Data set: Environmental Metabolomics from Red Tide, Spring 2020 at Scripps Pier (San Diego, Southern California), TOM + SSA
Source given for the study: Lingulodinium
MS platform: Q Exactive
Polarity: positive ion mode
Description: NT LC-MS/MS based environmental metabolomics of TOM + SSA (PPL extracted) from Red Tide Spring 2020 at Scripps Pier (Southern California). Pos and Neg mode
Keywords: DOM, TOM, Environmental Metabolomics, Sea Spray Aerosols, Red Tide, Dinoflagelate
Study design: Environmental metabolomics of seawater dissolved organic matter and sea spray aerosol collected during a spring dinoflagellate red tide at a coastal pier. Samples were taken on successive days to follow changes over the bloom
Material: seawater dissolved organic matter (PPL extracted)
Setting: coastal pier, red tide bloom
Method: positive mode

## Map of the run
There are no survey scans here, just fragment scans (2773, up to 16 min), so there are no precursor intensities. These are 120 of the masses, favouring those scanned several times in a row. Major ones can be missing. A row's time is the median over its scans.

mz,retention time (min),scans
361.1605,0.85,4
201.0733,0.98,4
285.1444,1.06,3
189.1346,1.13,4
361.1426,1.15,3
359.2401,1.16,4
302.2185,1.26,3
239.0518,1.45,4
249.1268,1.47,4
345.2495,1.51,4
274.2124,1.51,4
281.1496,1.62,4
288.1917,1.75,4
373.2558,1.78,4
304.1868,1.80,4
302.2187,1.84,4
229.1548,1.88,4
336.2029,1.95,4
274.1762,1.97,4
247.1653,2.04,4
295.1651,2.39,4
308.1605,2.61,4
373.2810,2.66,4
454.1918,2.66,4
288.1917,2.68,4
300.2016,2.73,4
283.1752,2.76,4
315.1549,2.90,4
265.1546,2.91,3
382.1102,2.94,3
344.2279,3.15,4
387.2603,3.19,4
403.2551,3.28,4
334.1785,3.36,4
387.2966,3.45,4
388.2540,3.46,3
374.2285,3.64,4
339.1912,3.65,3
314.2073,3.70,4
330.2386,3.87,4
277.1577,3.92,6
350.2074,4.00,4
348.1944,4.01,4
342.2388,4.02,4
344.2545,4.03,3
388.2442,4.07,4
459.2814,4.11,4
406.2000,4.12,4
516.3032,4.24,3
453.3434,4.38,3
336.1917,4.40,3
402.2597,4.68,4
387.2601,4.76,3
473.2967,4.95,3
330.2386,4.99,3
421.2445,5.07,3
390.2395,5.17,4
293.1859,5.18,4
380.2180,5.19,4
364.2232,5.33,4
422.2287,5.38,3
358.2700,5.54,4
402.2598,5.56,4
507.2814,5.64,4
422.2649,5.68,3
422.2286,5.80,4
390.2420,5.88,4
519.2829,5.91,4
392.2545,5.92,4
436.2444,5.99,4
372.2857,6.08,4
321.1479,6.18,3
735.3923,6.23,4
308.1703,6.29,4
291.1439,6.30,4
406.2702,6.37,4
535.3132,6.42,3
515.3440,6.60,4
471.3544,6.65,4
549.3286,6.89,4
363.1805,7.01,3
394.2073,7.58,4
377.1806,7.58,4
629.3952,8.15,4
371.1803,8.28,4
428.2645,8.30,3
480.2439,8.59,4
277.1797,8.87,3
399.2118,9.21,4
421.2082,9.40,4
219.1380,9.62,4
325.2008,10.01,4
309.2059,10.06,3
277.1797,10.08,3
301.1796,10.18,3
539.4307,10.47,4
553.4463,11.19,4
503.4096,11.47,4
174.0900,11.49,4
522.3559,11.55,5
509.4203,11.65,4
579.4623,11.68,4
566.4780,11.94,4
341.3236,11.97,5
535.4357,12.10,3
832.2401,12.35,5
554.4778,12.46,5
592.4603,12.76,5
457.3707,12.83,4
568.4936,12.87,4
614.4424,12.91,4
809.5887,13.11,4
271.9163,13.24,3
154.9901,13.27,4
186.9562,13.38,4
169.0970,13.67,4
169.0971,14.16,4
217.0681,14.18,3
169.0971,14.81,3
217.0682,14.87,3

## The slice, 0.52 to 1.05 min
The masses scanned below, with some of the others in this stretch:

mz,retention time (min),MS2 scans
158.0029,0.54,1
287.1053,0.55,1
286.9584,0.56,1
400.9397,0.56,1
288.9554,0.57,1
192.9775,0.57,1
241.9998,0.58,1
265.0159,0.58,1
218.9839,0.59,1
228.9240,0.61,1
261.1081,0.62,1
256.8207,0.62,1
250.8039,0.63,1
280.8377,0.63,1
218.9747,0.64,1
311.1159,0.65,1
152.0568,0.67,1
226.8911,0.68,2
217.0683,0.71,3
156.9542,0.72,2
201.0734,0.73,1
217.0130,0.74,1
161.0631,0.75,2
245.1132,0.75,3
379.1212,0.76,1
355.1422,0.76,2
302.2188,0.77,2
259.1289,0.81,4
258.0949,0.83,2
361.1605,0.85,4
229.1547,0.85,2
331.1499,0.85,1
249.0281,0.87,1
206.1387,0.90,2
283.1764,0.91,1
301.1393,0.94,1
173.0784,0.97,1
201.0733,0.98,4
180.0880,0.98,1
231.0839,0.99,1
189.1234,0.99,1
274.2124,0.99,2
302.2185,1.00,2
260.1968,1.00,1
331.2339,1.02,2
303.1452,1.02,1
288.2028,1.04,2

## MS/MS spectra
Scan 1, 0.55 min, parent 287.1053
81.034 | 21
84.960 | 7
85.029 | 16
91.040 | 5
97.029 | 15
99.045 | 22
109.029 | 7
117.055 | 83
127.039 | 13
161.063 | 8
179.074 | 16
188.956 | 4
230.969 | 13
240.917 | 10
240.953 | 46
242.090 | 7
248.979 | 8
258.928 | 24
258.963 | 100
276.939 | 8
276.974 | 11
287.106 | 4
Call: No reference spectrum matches. No confident formula. By mass alone: 127.039 C6H7O3+, 117.055 C5H9O3+, 99.045 C5H7O2+, 97.029 C5H5O2+, 85.029 C4H5O2+.

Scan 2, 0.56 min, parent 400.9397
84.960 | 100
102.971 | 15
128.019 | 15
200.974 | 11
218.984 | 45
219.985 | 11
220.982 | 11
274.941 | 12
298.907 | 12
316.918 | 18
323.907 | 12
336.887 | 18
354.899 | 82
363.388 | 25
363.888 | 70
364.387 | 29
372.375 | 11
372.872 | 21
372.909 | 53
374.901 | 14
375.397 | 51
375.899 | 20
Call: Likely inorganic or metal-containing ion.

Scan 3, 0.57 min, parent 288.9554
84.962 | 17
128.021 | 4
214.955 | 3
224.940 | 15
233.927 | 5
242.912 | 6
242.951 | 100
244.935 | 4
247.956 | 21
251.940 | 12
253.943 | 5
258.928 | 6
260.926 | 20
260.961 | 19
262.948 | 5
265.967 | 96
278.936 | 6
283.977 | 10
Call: Likely inorganic or metal-containing ion.

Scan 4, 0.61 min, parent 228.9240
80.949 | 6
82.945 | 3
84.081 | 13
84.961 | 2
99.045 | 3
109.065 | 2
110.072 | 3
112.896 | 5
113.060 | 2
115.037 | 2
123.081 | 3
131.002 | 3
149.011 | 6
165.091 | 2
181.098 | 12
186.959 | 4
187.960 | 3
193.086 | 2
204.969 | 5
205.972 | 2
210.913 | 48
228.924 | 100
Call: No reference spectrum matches. No confident formula. Losses from the precursor: H2O to 210.913.

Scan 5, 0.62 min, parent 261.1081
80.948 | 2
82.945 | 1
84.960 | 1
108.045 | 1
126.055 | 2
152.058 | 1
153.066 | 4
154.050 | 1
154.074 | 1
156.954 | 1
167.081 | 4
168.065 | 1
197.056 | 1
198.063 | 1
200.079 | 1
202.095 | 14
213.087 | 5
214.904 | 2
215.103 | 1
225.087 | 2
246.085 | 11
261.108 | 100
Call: Peaks explained: 225.087 C10H13N2O4+, 215.103 C9H15N2O4+, 213.087 C9H13N2O4+, 167.081 C8H11N2O2+, 153.066 C7H9N2O2+, 126.055 C6H8NO2+. Ion C10H17N2O6+, likely [M+H]+ of C10H16N2O6; structure open. Class: Carboxylic acids and derivatives.
Possible structures for C10H16N2O6 [M+H]+ (probability):
COC1=C(N)CC(O)(CO)C(O)C1=NCC(=O)O (in silico) 0.12
COC1=C(N)C(O)C(O)(CO)CC1=NCC(=O)O (in silico) 0.07
none of these 0.81

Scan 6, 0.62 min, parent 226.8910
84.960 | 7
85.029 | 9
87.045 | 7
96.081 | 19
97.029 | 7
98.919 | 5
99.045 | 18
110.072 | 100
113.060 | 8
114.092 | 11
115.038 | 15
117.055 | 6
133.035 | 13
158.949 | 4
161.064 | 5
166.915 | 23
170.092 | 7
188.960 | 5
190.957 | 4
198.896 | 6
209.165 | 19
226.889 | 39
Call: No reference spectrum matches. No confident formula.

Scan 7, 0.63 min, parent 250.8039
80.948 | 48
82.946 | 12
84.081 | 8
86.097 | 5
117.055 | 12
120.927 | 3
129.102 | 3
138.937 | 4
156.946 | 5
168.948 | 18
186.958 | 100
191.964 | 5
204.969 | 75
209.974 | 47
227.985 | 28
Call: Likely inorganic or metal-containing ion.

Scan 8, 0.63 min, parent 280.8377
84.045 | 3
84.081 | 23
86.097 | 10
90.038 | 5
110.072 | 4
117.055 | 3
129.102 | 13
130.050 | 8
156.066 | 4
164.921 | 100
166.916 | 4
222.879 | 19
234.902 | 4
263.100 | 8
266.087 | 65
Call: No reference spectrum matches. No confident formula.

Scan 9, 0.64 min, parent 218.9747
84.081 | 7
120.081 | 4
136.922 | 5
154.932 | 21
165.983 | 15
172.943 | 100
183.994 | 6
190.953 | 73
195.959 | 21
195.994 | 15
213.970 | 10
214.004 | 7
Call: Likely inorganic or metal-containing ion.

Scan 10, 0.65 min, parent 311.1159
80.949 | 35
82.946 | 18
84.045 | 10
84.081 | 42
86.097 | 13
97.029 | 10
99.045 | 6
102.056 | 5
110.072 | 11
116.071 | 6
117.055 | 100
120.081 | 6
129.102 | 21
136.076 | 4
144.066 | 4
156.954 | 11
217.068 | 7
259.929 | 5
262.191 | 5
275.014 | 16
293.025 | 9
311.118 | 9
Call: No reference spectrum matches. No confident formula. By mass alone: 129.102 C6H13N2O+, 117.055 C5H9O3+, 110.072 C5H8N3+, 97.029 C5H5O2+, 86.097 C5H12N+.

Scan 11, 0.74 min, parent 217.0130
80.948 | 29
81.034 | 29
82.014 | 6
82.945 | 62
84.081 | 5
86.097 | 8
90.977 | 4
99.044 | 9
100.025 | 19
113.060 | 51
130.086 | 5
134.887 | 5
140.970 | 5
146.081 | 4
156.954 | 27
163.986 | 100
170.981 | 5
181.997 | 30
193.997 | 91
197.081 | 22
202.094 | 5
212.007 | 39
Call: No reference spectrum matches. No confident formula. By mass alone: 81.034 C5H5O+.

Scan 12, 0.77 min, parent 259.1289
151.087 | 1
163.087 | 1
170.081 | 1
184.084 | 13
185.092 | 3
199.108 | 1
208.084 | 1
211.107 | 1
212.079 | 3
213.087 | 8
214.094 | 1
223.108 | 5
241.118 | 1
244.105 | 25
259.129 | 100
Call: Fragments: 223.108 C11H15N2O3+, 213.087 C9H13N2O4+. Ion C11H19N2O5+, likely [M+H]+ of C11H18N2O5; structure open.
Possible structures for C11H18N2O5 [M+H]+ (probability):
aplysiapalythine C, CN=C1CC(O)(CO)CC(NCC(=O)O)=C1OC 0.29
COC1=C(NC=C(O)CO)CC(O)(CO)CC1=N (in silico) 0.06
none of these 0.65

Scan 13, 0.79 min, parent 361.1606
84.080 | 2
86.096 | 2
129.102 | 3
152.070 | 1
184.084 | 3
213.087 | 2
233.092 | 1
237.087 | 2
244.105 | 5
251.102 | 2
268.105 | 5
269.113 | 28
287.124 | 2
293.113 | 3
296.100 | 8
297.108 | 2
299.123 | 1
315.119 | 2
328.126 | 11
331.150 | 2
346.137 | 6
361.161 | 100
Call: Fragments: 293.113 C14H17N2O5+, 269.113 C12H17N2O5+, 129.102 C6H13N2O+. Ion C15H25N2O8+, likely [M+H]+ of C15H24N2O8; structure open. Class: Carboxylic acids and derivatives.

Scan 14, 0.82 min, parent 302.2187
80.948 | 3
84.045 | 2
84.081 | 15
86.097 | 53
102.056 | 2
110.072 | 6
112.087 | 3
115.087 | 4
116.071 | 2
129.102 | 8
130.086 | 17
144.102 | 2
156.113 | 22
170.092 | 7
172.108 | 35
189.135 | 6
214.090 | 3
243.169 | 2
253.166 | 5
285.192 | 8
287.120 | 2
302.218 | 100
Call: Assigned ions: 172.108 C7H14N3O2+, 156.113 C7H14N3O+, 86.097 C5H12N+. Ion C13H28N5O3+, likely [M+H]+ of C13H27N5O3; structure open.

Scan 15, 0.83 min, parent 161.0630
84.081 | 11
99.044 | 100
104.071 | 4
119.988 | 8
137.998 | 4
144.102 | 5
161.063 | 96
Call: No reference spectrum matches. No confident formula. By mass alone: 99.044 C5H7O2+, 84.081 C5H10N+.

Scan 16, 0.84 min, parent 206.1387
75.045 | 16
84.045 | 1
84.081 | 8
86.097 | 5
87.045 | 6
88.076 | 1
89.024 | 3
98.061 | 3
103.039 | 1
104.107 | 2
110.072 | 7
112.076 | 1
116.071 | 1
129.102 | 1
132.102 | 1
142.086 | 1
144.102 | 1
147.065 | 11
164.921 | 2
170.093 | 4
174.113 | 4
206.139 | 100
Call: Assigned product ions: 147.065 C6H11O4+, 84.081 C5H10N+, 75.045 C3H7O2+. The ion is C9H20NO4+.

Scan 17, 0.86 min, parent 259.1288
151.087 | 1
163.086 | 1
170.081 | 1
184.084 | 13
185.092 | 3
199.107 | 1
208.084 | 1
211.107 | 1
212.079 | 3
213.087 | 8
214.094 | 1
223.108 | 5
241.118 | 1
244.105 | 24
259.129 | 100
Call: Assigned product ions: 223.108 C11H15N2O3+, 213.087 C9H13N2O4+, 185.092 C8H13N2O3+. Ion C11H19N2O5+, likely [M+H]+ of C11H18N2O5; structure open.
Possible structures for C11H18N2O5 [M+H]+ (probability):
aplysiapalythine C, CN=C1CC(O)(CO)CC(NCC(=O)O)=C1OC 0.29
COC1=C(NC=C(O)CO)CC(O)(CO)CC1=N (in silico) 0.06
none of these 0.65

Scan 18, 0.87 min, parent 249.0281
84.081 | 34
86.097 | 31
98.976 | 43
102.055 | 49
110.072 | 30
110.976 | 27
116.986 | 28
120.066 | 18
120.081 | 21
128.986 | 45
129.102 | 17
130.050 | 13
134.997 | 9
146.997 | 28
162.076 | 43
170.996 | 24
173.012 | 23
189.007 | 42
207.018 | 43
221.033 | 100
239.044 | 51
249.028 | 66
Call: Probably not a sample metabolite as such: calcium adduct ion, CaC7H13O7+.

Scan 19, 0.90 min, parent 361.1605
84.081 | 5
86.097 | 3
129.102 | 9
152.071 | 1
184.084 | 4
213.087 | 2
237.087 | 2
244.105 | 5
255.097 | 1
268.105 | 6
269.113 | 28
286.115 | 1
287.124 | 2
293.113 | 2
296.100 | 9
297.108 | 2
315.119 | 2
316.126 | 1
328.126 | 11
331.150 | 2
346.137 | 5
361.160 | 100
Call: Fragments: 315.119 C13H19N2O7+, 293.113 C14H17N2O5+, 269.113 C12H17N2O5+, 129.102 C6H13N2O+, 86.097 C5H12N+, 84.081 C5H10N+. Ion C15H25N2O8+, likely [M+H]+ of C15H24N2O8; structure open. Class: Carboxylic acids and derivatives.

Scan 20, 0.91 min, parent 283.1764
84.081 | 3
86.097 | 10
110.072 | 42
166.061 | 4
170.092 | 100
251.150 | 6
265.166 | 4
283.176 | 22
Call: Fragment formulas: 251.150 C12H19N4O2+, 170.092 C7H12N3O2+, 110.072 C5H8N3+, 86.097 C5H12N+. Ion C13H23N4O3+, likely [M+H]+ of C13H22N4O3; structure open. Class: Carboxylic acids and derivatives.
Possible structures for C13H22N4O3 [M+H]+ (probability):
COC(=O)C(Cc1cnc[nH]1)NC(=O)C(N)CC(C)C (in silico) 0.19
none of these 0.81

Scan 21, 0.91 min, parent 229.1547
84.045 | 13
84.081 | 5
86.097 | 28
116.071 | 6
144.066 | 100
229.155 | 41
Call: Assigned product ions: 144.066 C6H10NO3+, 86.097 C5H12N+, 84.045 C4H6NO+. Best ion formula, uncertain: C11H21N2O3+. Class: Carboxylic acids and derivatives.

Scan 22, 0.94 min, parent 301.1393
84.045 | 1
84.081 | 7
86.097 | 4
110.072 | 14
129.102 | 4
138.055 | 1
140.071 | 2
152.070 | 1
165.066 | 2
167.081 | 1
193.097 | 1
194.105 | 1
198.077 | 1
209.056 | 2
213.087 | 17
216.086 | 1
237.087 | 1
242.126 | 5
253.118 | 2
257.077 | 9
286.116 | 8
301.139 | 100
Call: Assigned ions: 257.077 C10H13N2O6+, 213.087 C9H13N2O4+, 84.081 C5H10N+. Ion C13H21N2O6+, likely [M+H]+ of C13H20N2O6; structure open. Class: Carboxylic acids and derivatives.

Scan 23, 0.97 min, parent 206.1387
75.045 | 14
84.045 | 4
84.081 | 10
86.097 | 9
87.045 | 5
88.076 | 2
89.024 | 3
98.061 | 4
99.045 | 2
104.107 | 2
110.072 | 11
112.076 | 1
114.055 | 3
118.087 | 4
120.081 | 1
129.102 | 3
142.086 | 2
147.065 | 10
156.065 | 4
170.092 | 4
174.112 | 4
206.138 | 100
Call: Best ion formula, uncertain: C9H20NO4+. A better scan would help confirm this.

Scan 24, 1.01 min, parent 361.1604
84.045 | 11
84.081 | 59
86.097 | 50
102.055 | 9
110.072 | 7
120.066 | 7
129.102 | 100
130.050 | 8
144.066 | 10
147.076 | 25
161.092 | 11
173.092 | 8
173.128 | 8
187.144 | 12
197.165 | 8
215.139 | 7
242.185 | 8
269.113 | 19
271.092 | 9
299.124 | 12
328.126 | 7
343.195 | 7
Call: Fragments: 129.102 C6H13N2O+, 86.097 C5H12N+, 84.081 C5H10N+. Ion C15H25N2O8+, likely [M+H]+ of C15H24N2O8; structure open. Class: Carboxylic acids and derivatives.

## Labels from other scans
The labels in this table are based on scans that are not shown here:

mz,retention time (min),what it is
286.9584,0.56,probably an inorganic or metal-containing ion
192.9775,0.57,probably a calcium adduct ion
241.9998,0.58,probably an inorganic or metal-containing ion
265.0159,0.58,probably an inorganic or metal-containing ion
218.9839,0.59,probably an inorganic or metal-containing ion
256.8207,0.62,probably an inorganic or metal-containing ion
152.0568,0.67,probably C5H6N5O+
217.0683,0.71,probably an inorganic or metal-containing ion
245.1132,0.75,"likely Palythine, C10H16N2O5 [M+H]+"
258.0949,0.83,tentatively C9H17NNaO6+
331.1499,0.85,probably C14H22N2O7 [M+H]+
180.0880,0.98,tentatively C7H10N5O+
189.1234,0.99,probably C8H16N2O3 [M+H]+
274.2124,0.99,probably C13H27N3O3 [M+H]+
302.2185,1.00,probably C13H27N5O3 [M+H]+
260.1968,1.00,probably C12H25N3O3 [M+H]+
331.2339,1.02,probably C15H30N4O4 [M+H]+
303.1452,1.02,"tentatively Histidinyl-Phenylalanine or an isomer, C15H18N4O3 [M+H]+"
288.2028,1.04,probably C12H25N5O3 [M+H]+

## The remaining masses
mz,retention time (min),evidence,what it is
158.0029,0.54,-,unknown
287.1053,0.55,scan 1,unknown
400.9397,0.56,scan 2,probably an inorganic or metal-containing ion
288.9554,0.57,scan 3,probably an inorganic or metal-containing ion
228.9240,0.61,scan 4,unknown
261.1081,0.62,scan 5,probably C10H16N2O6 [M+H]+
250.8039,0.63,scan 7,probably an inorganic or metal-containing ion
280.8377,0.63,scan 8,unknown
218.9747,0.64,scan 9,probably an inorganic or metal-containing ion
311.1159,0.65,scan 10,unknown
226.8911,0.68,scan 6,unknown
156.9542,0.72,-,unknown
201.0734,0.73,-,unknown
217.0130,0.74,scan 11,unknown
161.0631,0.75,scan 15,unknown
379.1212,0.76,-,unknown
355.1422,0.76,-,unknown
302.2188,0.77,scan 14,probably C13H27N5O3 [M+H]+
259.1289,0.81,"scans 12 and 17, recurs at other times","probably C11H18N2O5 [M+H]+ (perhaps background, or a peak's tail)"
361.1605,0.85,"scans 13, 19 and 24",probably C15H24N2O8 [M+H]+
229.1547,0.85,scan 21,tentatively C11H21N2O3+
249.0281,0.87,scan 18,probably a calcium adduct ion
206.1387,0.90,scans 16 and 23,C9H20NO4+
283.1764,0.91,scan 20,probably C13H22N4O3 [M+H]+
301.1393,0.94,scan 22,probably C13H20N2O6 [M+H]+
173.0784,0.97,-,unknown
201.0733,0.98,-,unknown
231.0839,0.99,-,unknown